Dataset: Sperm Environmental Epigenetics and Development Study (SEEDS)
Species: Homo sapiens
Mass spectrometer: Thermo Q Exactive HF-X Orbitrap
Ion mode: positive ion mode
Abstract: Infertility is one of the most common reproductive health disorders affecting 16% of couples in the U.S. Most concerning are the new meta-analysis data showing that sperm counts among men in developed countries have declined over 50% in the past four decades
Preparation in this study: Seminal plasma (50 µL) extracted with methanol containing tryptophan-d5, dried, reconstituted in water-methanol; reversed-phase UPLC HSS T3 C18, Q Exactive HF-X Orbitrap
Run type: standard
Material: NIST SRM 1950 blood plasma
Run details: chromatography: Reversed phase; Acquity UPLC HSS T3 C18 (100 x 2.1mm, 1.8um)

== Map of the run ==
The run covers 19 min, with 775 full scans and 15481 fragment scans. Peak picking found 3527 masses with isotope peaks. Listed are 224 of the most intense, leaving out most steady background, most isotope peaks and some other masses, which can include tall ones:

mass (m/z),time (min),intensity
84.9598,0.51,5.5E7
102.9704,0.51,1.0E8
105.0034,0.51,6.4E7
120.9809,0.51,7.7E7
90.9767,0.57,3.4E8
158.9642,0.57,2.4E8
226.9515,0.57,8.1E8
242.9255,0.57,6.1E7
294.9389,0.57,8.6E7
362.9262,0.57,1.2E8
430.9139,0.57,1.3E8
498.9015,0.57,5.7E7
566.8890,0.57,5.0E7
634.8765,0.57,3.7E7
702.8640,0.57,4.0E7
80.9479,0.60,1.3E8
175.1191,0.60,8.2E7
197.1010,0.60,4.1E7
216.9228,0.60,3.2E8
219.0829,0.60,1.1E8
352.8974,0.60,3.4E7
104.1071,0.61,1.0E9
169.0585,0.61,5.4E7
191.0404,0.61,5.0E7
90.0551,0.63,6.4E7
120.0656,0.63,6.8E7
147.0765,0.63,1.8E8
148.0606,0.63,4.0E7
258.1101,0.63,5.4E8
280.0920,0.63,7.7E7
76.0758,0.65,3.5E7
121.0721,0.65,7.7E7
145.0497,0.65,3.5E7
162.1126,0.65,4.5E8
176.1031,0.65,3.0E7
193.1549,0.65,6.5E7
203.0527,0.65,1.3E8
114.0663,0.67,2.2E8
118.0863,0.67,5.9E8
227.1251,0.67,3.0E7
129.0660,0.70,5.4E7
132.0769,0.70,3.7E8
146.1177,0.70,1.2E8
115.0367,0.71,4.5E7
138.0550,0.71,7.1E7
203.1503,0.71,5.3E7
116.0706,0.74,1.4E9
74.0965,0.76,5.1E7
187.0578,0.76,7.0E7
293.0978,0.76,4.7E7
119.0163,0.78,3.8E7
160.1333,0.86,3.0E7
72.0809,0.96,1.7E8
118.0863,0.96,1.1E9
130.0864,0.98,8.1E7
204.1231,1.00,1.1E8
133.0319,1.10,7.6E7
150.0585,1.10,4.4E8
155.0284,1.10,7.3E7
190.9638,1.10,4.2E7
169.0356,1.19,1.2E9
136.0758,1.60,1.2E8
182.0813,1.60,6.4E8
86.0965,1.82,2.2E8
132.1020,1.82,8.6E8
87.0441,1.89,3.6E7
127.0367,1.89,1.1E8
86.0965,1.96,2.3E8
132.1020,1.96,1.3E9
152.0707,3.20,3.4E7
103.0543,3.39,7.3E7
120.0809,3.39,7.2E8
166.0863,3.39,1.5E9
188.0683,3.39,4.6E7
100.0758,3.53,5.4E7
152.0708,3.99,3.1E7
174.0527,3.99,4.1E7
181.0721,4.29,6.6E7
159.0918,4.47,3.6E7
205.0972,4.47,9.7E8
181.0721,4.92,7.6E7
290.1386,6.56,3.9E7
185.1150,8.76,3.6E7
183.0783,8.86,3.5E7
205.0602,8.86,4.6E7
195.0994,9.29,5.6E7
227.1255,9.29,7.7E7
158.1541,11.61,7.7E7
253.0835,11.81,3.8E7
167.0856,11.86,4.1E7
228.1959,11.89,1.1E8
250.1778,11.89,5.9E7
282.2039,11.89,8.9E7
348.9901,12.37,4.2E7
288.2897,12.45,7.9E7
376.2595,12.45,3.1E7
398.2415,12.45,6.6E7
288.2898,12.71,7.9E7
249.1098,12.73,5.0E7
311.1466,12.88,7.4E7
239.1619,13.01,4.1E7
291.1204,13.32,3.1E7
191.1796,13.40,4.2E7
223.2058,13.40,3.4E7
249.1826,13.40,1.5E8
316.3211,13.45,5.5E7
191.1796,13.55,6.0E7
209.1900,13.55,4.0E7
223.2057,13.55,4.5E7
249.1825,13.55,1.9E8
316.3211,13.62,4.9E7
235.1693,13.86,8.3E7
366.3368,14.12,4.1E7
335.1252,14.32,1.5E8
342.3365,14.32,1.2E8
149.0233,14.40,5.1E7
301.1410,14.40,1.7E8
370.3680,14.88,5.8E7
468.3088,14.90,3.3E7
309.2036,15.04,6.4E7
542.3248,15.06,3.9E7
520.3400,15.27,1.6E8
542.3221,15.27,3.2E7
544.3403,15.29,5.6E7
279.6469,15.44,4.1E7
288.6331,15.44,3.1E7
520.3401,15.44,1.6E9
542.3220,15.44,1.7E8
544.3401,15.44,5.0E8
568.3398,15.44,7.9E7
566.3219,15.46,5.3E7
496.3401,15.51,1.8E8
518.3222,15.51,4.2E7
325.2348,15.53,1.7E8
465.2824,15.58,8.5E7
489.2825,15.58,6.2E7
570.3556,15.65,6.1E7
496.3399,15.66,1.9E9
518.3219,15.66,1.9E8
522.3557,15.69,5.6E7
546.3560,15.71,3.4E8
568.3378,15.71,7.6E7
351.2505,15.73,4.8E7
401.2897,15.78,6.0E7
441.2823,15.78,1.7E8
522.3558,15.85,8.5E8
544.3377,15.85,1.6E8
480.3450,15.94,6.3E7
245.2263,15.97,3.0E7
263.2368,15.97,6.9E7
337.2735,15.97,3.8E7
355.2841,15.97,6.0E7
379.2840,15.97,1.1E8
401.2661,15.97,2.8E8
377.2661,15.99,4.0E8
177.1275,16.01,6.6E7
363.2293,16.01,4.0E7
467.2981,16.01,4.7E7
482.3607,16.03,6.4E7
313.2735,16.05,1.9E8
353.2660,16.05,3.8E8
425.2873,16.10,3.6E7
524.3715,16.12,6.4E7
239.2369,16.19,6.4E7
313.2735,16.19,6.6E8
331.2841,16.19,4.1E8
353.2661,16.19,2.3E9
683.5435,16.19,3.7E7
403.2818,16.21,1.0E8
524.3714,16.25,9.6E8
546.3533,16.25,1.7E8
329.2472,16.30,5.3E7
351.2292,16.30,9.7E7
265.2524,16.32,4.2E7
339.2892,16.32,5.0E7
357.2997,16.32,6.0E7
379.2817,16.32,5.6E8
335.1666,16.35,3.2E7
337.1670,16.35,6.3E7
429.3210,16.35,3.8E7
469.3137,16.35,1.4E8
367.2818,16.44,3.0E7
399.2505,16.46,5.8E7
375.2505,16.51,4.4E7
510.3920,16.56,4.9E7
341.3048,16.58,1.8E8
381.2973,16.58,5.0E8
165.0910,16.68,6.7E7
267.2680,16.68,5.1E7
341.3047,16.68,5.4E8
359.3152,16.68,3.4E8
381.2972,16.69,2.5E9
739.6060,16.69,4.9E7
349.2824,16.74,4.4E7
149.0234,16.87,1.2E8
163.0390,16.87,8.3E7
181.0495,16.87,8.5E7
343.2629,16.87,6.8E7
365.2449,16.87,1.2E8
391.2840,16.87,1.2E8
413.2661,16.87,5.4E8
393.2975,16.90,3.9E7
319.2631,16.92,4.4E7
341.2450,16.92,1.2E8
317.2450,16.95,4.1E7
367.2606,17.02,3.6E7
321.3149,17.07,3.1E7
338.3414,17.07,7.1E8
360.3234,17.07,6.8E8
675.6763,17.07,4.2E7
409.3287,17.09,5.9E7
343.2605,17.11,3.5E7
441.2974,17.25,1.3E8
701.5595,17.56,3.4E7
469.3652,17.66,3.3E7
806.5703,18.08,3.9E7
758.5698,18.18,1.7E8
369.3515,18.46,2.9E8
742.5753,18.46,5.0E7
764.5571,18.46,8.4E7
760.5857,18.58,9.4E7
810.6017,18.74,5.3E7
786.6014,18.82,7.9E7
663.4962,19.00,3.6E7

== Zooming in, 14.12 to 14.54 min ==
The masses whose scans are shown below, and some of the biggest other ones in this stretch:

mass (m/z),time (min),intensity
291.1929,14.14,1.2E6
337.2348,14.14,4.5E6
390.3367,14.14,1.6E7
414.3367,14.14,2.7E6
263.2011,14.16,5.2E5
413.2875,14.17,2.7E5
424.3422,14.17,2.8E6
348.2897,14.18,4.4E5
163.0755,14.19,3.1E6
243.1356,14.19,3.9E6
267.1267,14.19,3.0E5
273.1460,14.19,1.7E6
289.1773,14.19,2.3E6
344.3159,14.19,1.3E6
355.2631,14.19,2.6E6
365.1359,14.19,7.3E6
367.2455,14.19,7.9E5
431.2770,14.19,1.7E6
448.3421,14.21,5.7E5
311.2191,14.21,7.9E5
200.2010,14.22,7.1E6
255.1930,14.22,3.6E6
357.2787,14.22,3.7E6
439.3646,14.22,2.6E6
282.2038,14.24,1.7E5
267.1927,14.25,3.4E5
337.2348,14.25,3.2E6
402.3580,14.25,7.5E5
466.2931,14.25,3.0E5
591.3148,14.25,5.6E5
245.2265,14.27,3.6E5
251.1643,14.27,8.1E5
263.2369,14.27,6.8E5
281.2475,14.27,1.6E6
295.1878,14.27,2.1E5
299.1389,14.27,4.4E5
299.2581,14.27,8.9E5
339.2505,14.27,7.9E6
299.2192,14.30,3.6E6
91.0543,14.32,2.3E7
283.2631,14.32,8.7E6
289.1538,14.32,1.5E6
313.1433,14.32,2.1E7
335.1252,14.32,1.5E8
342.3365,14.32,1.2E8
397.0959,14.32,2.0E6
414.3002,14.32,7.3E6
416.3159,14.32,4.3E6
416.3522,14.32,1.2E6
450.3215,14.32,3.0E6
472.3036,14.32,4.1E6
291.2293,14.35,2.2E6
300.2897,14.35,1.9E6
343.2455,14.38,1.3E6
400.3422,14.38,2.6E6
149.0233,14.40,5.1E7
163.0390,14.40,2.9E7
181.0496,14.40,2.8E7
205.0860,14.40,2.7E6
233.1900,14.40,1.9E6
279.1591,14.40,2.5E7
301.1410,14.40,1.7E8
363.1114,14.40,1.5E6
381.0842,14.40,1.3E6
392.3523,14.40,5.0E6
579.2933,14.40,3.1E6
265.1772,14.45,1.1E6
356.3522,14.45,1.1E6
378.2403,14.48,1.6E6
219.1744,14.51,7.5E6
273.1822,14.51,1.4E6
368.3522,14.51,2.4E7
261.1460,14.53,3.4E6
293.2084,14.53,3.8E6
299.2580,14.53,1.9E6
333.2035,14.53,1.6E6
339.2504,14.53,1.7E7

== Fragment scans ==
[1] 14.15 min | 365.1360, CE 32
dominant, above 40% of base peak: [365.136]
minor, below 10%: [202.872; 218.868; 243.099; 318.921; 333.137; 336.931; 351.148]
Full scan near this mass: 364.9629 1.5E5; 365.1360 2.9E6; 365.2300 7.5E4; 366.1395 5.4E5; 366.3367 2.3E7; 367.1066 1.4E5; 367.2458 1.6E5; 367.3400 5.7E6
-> Ion formula C20H22NaO5+; adduct and structure open. This ion alone may not settle the call.

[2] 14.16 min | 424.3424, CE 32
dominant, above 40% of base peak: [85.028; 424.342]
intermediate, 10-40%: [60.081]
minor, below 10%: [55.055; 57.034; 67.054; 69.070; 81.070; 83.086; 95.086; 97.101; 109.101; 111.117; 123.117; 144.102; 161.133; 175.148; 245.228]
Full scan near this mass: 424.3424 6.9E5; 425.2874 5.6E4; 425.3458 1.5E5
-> Ion formula C25H46NO4+; adduct and structure open. (p = 1.00).
Peaks: m/z 424.342 C25H46NO4+ (precursor); m/z 144.102 C7H14NO2+; m/z 85.028 C4H5O2+; m/z 83.086 C6H11+; m/z 69.070 C5H9+; m/z 60.081 C3H10N+

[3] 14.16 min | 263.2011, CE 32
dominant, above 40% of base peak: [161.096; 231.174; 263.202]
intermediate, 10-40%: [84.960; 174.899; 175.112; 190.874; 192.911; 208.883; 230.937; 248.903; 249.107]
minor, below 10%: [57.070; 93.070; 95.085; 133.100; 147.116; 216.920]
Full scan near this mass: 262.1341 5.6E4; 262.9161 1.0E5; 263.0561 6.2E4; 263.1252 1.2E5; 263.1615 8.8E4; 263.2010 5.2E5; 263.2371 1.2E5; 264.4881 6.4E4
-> Ion formula probably C17H27O2+. (p = 0.69).
Peaks: m/z 263.202 C17H27O2+ (precursor); m/z 231.174 C16H23O+ loss of CH4O; m/z 175.112 C12H15O+ loss of C5H12O; m/z 161.096 C11H13O+; m/z 147.116 C11H15+; m/z 133.100 C10H13+; m/z 95.085 C7H11+; m/z 93.070 C7H9+; m/z 57.070 C4H9+

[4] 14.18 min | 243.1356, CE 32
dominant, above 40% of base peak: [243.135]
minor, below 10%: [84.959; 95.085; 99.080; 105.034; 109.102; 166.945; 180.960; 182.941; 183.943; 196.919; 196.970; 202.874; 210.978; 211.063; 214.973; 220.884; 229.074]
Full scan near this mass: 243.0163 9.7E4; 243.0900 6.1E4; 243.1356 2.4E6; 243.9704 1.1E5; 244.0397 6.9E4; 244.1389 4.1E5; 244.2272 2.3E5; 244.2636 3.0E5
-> Ion formula C14H20NaO2+; adduct and structure open. This ion alone may not settle the call.

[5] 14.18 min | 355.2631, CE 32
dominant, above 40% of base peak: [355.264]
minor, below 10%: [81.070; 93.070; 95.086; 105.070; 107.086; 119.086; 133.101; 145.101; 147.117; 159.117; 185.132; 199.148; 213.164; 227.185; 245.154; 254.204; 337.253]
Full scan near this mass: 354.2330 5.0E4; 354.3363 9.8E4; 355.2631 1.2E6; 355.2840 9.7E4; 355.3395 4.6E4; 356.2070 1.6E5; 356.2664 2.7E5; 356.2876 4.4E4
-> Ion formula C24H35O2+; adduct and structure open. (p = 1.00). Class: Steroids and steroid derivatives.
Peaks: m/z 355.264 C24H35O2+ (precursor); m/z 337.253 C24H33O+ loss of H2O; m/z 254.204 C19H26+•; m/z 245.154 C16H21O2+; m/z 213.164 C16H21+; m/z 199.148 C15H19+; m/z 185.132 C14H17+; m/z 159.117 C12H15+; m/z 147.117 C11H15+; m/z 145.101 C11H13+; m/z 133.101 C10H13+; m/z 119.086 C9H11+; m/z 107.086 C8H11+; m/z 105.070 C8H9+; m/z 95.086 C7H11+; m/z 93.070 C7H9+; m/z 81.070 C6H9+

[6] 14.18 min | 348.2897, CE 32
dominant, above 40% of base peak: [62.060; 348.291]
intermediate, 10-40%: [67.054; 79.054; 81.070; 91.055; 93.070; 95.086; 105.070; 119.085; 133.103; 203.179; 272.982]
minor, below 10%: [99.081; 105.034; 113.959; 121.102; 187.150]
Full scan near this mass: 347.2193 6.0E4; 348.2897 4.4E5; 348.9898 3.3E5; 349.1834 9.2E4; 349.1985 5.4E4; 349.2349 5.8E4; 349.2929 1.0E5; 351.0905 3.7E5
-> [M+H]+ of NAE 20:4, C22H37NO2 (rule-based lipid annotation).
Peaks: m/z 348.291 C22H38NO2+ (precursor); m/z 203.179 C15H23+; m/z 121.102 C9H13+; m/z 119.085 C9H11+; m/z 105.070 C8H9+; m/z 105.034 C7H5O+; m/z 99.081 C6H11O+; m/z 95.086 C7H11+; m/z 93.070 C7H9+; m/z 91.055 C7H7+; m/z 81.070 C6H9+; m/z 79.054 C6H7+; m/z 67.054 C5H7+; m/z 62.060 C2H8NO+

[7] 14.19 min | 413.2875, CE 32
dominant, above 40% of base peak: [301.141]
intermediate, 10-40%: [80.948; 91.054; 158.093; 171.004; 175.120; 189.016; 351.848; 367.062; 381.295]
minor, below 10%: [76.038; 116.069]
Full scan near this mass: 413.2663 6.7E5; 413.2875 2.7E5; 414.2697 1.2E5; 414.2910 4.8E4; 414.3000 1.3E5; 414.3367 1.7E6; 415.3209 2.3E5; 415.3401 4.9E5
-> Low-mass fragments fit 158.093 C6H12N3O2+, 91.054 C7H7+. The spectrum may be mixed.

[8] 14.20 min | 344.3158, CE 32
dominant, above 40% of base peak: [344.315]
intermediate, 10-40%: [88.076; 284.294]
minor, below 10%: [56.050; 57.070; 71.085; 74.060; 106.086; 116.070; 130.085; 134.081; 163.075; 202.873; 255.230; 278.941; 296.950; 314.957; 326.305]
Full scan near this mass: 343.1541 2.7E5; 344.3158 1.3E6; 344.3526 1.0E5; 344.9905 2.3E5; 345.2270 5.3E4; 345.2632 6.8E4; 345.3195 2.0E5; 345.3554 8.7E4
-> Ion C20H42NO3+, likely [M+H]+ of C20H41NO3; structure open. (p = 0.90).
Peaks: m/z 344.315 C20H42NO3+ (precursor); m/z 326.305 C20H40NO2+ loss of H2O; m/z 284.294 C18H38NO+ loss of C2H4O2; m/z 134.081 C5H12NO3+; m/z 116.070 C5H10NO2+; m/z 106.086 C4H12NO2+; m/z 88.076 C4H10NO+; m/z 74.060 C3H8NO+; m/z 71.085 C5H11+; m/z 57.070 C4H9+; m/z 56.050 C3H6N+

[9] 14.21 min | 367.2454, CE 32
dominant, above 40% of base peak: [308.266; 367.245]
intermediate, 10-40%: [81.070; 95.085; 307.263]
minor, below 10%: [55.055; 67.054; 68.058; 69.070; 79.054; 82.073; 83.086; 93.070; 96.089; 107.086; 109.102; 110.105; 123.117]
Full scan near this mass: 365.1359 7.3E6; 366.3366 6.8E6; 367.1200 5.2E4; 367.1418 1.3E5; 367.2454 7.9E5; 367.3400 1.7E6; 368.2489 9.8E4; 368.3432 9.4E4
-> Ion formula probably C19H36NaO5+. This ion alone may not settle the call. The spectrum may be mixed.

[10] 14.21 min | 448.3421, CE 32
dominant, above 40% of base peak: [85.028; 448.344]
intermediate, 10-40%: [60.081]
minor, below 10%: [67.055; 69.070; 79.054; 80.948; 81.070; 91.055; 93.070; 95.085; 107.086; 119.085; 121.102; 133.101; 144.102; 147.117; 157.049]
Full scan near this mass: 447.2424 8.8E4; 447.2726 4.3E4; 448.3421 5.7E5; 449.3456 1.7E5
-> [M+H]+ of CAR 20:4, C27H45NO4; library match, given at the level the spectrum supports.
Peaks: m/z 448.344 C27H46NO4+ (precursor); m/z 157.049 C7H9O4+; m/z 147.117 C11H15+; m/z 144.102 C7H14NO2+; m/z 133.101 C10H13+; m/z 121.102 C9H13+; m/z 119.085 C9H11+; m/z 107.086 C8H11+; m/z 95.085 C7H11+; m/z 93.070 C7H9+; m/z 91.055 C7H7+; m/z 85.028 C4H5O2+; m/z 81.070 C6H9+; m/z 79.054 C6H7+; m/z 69.070 C5H9+; m/z 67.055 C5H7+; m/z 60.081 C3H10N+

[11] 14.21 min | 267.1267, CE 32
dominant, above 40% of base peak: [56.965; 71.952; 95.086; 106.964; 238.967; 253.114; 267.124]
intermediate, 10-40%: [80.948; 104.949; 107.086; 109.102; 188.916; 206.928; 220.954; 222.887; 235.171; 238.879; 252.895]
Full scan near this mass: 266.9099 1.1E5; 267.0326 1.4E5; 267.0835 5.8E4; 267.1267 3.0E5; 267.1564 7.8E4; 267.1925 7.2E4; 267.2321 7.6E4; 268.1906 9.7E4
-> Low-mass fragments fit 107.086 C8H11+, 95.086 C7H11+. The spectrum may be mixed.

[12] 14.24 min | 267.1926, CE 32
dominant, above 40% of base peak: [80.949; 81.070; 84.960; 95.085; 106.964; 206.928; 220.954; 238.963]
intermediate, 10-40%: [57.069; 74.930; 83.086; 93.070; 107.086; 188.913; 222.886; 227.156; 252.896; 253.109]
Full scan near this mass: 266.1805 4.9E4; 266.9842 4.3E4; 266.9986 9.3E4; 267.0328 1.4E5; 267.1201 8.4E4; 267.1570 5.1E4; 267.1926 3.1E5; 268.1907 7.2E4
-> Likely inorganic or metal-containing ion. (p = 0.80) The spectrum may be mixed.

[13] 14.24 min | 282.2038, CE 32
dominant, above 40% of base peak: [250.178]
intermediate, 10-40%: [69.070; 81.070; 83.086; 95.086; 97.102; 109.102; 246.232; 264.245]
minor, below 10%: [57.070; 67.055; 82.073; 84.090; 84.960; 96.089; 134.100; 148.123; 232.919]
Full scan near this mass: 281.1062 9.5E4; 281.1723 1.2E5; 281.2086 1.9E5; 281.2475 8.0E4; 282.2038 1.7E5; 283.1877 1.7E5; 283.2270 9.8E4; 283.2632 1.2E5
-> Precursor loses CH4O to 250.178. Low-mass fragments fit 97.102 C7H13+, 83.086 C6H11+, 81.070 C6H9+, 69.070 C5H9+, 57.070 C4H9+.

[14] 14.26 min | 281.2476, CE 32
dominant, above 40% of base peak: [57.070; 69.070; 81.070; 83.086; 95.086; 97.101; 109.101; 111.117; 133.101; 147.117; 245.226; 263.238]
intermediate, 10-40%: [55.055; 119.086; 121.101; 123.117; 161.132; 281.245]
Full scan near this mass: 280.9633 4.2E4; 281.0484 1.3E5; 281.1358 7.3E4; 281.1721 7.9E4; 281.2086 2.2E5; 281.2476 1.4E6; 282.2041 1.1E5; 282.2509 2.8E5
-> Ion formula C18H33O2+; adduct and structure open. (p = 1.00). Class: Fatty Acyls.
Peaks: m/z 281.245 C18H33O2+ (precursor); m/z 263.238 C18H31O+ loss of H2O; m/z 245.226 C18H29+ loss of 2 H2O; m/z 147.117 C11H15+; m/z 133.101 C10H13+; m/z 123.117 C9H15+; m/z 121.101 C9H13+; m/z 119.086 C9H11+; m/z 111.117 C8H15+; m/z 109.101 C8H13+; m/z 97.101 C7H13+; m/z 95.086 C7H11+; m/z 83.086 C6H11+; m/z 81.070 C6H9+; m/z 69.070 C5H9+; m/z 57.070 C4H9+; m/z 55.055 C4H7+

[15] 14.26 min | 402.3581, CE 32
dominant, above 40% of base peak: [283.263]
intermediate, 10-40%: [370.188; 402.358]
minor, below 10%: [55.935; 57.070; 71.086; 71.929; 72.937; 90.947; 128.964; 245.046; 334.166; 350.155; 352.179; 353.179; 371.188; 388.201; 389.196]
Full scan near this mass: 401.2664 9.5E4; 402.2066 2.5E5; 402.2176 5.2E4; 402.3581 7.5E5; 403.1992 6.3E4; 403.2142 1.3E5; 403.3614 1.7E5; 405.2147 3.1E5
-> Ion formula C23H48NO4+; adduct and structure open. (p = 0.97).
Peaks: m/z 402.358 C23H48NO4+ (precursor); m/z 283.263 C18H35O2+
Chance of each structure: 2-hexadecanoyloxyethyl-bis(2-hydroxyethyl)-methylazanium, CCCCCCCCCCCCCCCC(=O)OCC[N+](C)(CCO)CCO as [M]+ 0.45; 2-(2-prop-2-enoxyethoxy)ethyl hexadecanoate, C=CCOCCOCCOC(=O)CCCCCCCCCCCCCCC as [M+NH4]+ 0.05; 2-[2-[2-(methylamino)ethoxy]ethoxy]ethyl hexadecanoate, CCCCCCCCCCCCCCCC(=O)OCCOCCOCCNC as [M+H]+ 0.05; not listed 0.45

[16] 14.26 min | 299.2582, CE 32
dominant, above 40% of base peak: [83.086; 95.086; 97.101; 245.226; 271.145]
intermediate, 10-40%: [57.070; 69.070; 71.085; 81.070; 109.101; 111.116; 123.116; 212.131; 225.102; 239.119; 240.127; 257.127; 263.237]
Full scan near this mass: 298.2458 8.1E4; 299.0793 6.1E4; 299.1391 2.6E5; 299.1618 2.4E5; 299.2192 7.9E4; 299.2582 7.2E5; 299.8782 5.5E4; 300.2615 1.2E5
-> Ion formula C18H35O3+; adduct and structure open. (p = 1.00) Class: Fatty Acyls. The spectrum may be mixed.
Peaks: m/z 263.237 C18H31O+ loss of 2 H2O; m/z 245.226 C18H29+ loss of 3 H2O; m/z 123.116 C9H15+; m/z 111.116 C8H15+; m/z 109.101 C8H13+; m/z 97.101 C7H13+; m/z 95.086 C7H11+; m/z 83.086 C6H11+; m/z 81.070 C6H9+; m/z 71.085 C5H11+; m/z 69.070 C5H9+; m/z 57.070 C4H9+
Chance of each structure: 9,10-Dihydroxystearic acid, CCCCCCCCC(O)C(O)CCCCCCCC(=O)O as [M+H-H2O]+ 0.26; FA 18:1+1O, CCCCCCCCC1OC1CCCCCCCC(=O)O as [M+H]+ 0.10; not listed 0.64

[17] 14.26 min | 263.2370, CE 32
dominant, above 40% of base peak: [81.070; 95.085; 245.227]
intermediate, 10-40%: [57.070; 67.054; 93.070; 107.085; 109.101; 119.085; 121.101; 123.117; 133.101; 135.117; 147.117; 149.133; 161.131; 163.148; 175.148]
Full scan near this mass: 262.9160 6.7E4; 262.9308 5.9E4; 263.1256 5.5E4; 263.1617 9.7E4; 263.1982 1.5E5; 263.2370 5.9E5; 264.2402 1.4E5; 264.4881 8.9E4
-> Tentative formulas, best first: C18H31O+, score 0.96. If C18H31O+: peaks explained: 245.227 C18H29+, 175.148 C13H19+, 163.148 C12H19+, 149.133 C11H17+, 147.117 C11H15+, 135.117 C10H15+, 133.101 C10H13+, 123.117 C9H15+, 121.101 C9H13+, 119.085 C9H11+, 109.101 C8H13+, 107.085 C8H11+, 95.085 C7H11+, 93.070 C7H9+, 81.070 C6H9+, 67.054 C5H7+, 57.070 C4H9+. Precursor loses H2O to 245.227.

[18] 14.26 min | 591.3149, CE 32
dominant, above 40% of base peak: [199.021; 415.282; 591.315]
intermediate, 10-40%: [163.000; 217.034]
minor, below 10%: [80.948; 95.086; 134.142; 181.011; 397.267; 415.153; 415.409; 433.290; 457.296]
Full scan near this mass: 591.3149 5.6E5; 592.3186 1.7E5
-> Ion C30H48NaO10+, likely [M+Na]+ of C30H48O10; structure open. (p = 0.96). Class: Steroids and steroid derivatives.
Peaks: m/z 591.315 C30H48NaO10+ (precursor); m/z 415.282 C24H40NaO4+; m/z 217.034 C8H9O7+; m/z 199.021 C6H8NaO6+; m/z 163.000 C6H4NaO4+
Chance of each structure for C30H48O10 [M+Na]+: chenodeoxycholoyl-24-O-(beta-glucuronate), CC(CCC(=O)OC1OC(C(=O)O)C(O)C(O)C1O)C1CCC2C3C(O)CC4CC(O)CCC4(C)C3CCC12C 0.18; hyodeoxycholate 6-O-(beta-glucuronate), CC(CCC(=O)O)C1CCC2C3CC(OC4OC(C(=O)O)C(O)C(O)C4O)C4CC(O)CCC4(C)C3CCC12C 0.10; CC(CCC(=O)O)C1CCC2C3C(O)CC4CC(OC5OC(C(=O)O)C(O)C(O)C5O)CCC4(C)C3CCC12C 0.07; deoxycholoyl-24-O-(beta-glucuronate), CC(CCC(=O)OC1OC(C(=O)O)C(O)C(O)C1O)C1CCC2C3CCC4CC(O)CCC4(C)C3CC(O)C12C 0.07; not listed 0.58

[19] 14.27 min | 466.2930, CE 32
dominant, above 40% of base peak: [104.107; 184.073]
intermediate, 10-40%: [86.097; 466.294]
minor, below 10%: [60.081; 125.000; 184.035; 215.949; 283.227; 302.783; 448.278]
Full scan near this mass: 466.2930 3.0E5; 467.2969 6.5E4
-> lysophosphatidylcholine; LPC 14:1; C22H44NO7P; [M+H]+.
Peaks: m/z 466.294 C22H45NO7P+ (precursor); m/z 184.073 C5H15NO4P+; m/z 125.000 C2H6O4P+; m/z 104.107 C5H14NO+; m/z 86.097 C5H12N+; m/z 60.081 C3H10N+

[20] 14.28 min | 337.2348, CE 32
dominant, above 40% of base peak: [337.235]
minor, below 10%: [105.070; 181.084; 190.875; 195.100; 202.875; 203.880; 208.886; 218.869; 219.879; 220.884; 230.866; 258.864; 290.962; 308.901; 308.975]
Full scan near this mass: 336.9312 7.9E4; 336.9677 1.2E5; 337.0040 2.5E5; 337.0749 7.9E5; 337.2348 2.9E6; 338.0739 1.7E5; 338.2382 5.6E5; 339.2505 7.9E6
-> Ion formula C18H34NaO4+; adduct and structure open. This ion alone may not settle the call.

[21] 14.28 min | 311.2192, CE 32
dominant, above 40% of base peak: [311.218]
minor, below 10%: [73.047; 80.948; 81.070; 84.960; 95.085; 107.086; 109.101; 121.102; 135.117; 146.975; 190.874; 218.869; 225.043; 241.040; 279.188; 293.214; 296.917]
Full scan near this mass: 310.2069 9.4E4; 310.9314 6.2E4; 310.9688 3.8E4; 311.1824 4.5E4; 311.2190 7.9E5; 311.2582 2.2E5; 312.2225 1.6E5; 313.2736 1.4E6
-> Low-mass fragments fit 109.101 C8H13+, 95.085 C7H11+, 81.070 C6H9+.

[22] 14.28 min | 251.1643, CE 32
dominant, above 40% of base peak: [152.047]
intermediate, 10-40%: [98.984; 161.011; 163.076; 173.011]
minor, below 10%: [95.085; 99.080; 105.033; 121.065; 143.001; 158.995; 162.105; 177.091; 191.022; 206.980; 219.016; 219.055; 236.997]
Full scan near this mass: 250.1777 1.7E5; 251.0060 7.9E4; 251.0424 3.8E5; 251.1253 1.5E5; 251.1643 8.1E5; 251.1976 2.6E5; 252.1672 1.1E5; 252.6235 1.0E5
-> Ion formula probably C15H23O3+. (p = 0.52) The spectrum may be mixed.
Peaks: m/z 177.091 C11H13O2+ loss of C4H10O; m/z 163.076 C10H11O2+ loss of C5H12O; m/z 152.047 C8H8O3+•; m/z 105.033 C7H5O+; m/z 99.080 C6H11O+

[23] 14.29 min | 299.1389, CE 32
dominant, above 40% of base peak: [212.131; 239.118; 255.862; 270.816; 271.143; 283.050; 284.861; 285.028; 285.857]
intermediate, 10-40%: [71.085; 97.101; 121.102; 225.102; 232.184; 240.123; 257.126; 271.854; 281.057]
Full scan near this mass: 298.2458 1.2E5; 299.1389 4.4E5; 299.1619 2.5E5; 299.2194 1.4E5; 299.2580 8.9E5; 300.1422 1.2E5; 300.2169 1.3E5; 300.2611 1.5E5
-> Ion formula probably C17H19N2O3+. The call may need more than this one scan. The spectrum may be mixed.

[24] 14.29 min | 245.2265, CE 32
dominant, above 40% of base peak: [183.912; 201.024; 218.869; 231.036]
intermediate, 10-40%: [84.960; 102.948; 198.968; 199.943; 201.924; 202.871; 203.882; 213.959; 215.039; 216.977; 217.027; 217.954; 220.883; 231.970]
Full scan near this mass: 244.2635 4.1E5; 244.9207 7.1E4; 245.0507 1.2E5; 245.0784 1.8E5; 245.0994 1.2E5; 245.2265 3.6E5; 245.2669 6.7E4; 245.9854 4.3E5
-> Ion formula C18H29+; adduct and structure open. This ion alone may not settle the call. Some main peaks are unassigned, so the spectrum may be mixed. The spectrum may be mixed.

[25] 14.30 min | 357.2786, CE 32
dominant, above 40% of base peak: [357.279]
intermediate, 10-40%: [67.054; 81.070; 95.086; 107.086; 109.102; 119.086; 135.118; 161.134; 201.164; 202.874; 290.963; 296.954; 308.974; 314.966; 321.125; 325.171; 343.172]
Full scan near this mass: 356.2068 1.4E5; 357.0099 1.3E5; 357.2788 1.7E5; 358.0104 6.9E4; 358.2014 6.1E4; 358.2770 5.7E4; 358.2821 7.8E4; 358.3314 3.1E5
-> Ion formula probably C24H37O2+. The spectrum may be mixed.

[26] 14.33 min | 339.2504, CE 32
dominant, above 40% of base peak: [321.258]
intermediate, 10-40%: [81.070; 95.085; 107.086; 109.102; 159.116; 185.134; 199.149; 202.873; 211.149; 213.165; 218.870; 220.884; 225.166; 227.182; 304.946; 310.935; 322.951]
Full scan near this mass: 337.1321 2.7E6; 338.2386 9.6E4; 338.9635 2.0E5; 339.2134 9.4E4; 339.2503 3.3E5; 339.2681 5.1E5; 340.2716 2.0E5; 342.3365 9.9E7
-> Ion formula probably C18H36NaO4+. The call may need more than this one scan. The spectrum may be mixed.

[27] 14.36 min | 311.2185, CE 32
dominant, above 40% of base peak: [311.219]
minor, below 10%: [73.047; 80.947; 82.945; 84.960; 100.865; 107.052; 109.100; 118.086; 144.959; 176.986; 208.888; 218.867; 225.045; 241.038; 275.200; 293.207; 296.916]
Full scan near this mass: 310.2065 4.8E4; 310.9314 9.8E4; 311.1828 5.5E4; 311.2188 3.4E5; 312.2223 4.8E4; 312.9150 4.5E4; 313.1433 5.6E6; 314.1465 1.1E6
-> Ion formula probably C16H32NaO4+. A better scan would help confirm this.

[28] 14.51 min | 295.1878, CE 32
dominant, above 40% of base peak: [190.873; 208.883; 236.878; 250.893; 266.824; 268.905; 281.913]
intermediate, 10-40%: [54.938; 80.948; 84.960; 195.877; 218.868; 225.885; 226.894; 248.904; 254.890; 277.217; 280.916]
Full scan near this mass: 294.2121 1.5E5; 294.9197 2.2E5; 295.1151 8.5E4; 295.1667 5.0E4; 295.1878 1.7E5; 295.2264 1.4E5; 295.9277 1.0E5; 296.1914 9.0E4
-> Likely inorganic or metal-containing ion. (p = 0.80) The spectrum may be mixed.

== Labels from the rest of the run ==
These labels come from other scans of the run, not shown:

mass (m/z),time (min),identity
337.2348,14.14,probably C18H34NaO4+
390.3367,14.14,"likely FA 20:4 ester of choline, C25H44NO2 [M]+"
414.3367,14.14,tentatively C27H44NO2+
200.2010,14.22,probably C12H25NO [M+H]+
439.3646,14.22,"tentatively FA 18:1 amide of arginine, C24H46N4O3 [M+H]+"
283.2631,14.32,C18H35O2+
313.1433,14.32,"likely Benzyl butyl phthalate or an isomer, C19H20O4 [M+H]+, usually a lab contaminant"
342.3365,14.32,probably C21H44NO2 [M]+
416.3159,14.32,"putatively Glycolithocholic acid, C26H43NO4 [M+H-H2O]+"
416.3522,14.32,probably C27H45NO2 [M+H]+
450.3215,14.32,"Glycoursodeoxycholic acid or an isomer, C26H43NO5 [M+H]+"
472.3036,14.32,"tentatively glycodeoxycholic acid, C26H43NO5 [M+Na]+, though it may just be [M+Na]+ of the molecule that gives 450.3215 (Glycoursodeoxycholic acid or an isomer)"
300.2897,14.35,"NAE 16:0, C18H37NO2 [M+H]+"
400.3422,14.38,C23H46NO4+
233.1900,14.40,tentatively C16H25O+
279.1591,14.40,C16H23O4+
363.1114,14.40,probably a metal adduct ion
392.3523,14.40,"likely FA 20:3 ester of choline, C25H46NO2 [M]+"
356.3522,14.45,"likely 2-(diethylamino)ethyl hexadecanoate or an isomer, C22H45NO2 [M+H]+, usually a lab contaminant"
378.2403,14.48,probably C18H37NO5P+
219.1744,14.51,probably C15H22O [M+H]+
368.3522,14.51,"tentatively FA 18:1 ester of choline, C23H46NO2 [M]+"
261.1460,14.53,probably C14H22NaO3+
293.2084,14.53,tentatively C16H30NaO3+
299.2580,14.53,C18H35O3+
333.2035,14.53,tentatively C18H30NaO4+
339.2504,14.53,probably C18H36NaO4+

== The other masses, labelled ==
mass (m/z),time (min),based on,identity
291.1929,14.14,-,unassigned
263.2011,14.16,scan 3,tentatively C17H27O2+
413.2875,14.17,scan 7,unassigned
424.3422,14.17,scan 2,C25H46NO4+
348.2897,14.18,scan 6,"NAE 20:4, C22H37NO2 [M+H]+"
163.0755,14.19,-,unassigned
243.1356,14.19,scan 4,probably C14H20NaO2+
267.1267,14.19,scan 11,unassigned
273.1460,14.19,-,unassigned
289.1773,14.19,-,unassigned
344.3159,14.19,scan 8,probably C20H41NO3 [M+H]+
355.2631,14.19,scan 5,C24H35O2+
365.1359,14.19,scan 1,probably C20H22NaO5+
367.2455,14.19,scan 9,tentatively C19H36NaO5+ (the spectrum may be mixed)
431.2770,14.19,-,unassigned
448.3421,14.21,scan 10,"putatively CAR 20:4, C27H45NO4 [M+H]+"
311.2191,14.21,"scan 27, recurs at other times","tentatively C16H32NaO4+ (perhaps background, or a peak's tail)"
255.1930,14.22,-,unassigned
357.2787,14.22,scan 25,tentatively C24H37O2+ (the spectrum may be mixed)
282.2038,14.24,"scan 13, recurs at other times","unassigned (perhaps background, or a peak's tail)"
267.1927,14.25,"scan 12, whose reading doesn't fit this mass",unassigned
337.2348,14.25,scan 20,probably C18H34NaO4+
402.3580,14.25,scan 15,C23H48NO4+
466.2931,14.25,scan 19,"LPC 14:1, C22H44NO7P [M+H]+"
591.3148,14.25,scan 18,probably C30H48O10 [M+Na]+
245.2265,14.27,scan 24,probably C18H29+ (the spectrum may be mixed)
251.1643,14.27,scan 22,tentatively C15H23O3+ (the spectrum may be mixed)
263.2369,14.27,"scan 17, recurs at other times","unassigned (perhaps background, or a peak's tail)"
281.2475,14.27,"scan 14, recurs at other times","C18H33O2+ (perhaps background, or a peak's tail)"
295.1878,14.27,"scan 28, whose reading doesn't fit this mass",unassigned
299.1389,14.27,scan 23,tentatively C17H19N2O3+ (the spectrum may be mixed)
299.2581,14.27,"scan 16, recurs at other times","C18H35O3+ (the spectrum may be mixed) (perhaps background, or a peak's tail)"
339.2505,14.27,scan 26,tentatively C18H36NaO4+ (the spectrum may be mixed)
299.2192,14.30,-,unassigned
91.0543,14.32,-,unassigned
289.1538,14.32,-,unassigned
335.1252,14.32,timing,"probably [M+Na]+ of the molecule that gives 313.1433 (likely Benzyl butyl phthalate or an isomer), usually a lab contaminant"
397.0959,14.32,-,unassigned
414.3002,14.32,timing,probably [M+H-2H2O]+ of the molecule that gives 450.3215 (Glycoursodeoxycholic acid or an isomer)
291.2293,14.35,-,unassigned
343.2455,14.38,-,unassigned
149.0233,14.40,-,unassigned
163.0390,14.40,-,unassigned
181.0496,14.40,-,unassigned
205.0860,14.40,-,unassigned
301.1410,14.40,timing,probably [M+Na]+ of the molecule that gives 279.1591 (C16H22O4)
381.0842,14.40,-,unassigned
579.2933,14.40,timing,probably [2M+Na]+ of the molecule that gives 279.1591 (C16H22O4)
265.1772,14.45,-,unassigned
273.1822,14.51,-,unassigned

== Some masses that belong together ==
- At 14.32 min, 2 masses probably come from one molecule, likely Benzyl butyl phthalate or an isomer (C19H20O4), usually a lab contaminant: 313.1433 [M+H]+ and 335.1252 [M+Na]+.
- At 14.32 min, 2 masses probably come from one molecule, Glycoursodeoxycholic acid or an isomer (C26H43NO5): 450.3215 [M+H]+ and 414.3002 [M+H-2H2O]+.
- At 14.40 min, 3 masses probably come from one molecule, C16H22O4: 279.1591 [M+H]+, 301.1410 [M+Na]+ and 579.2933 [2M+Na]+.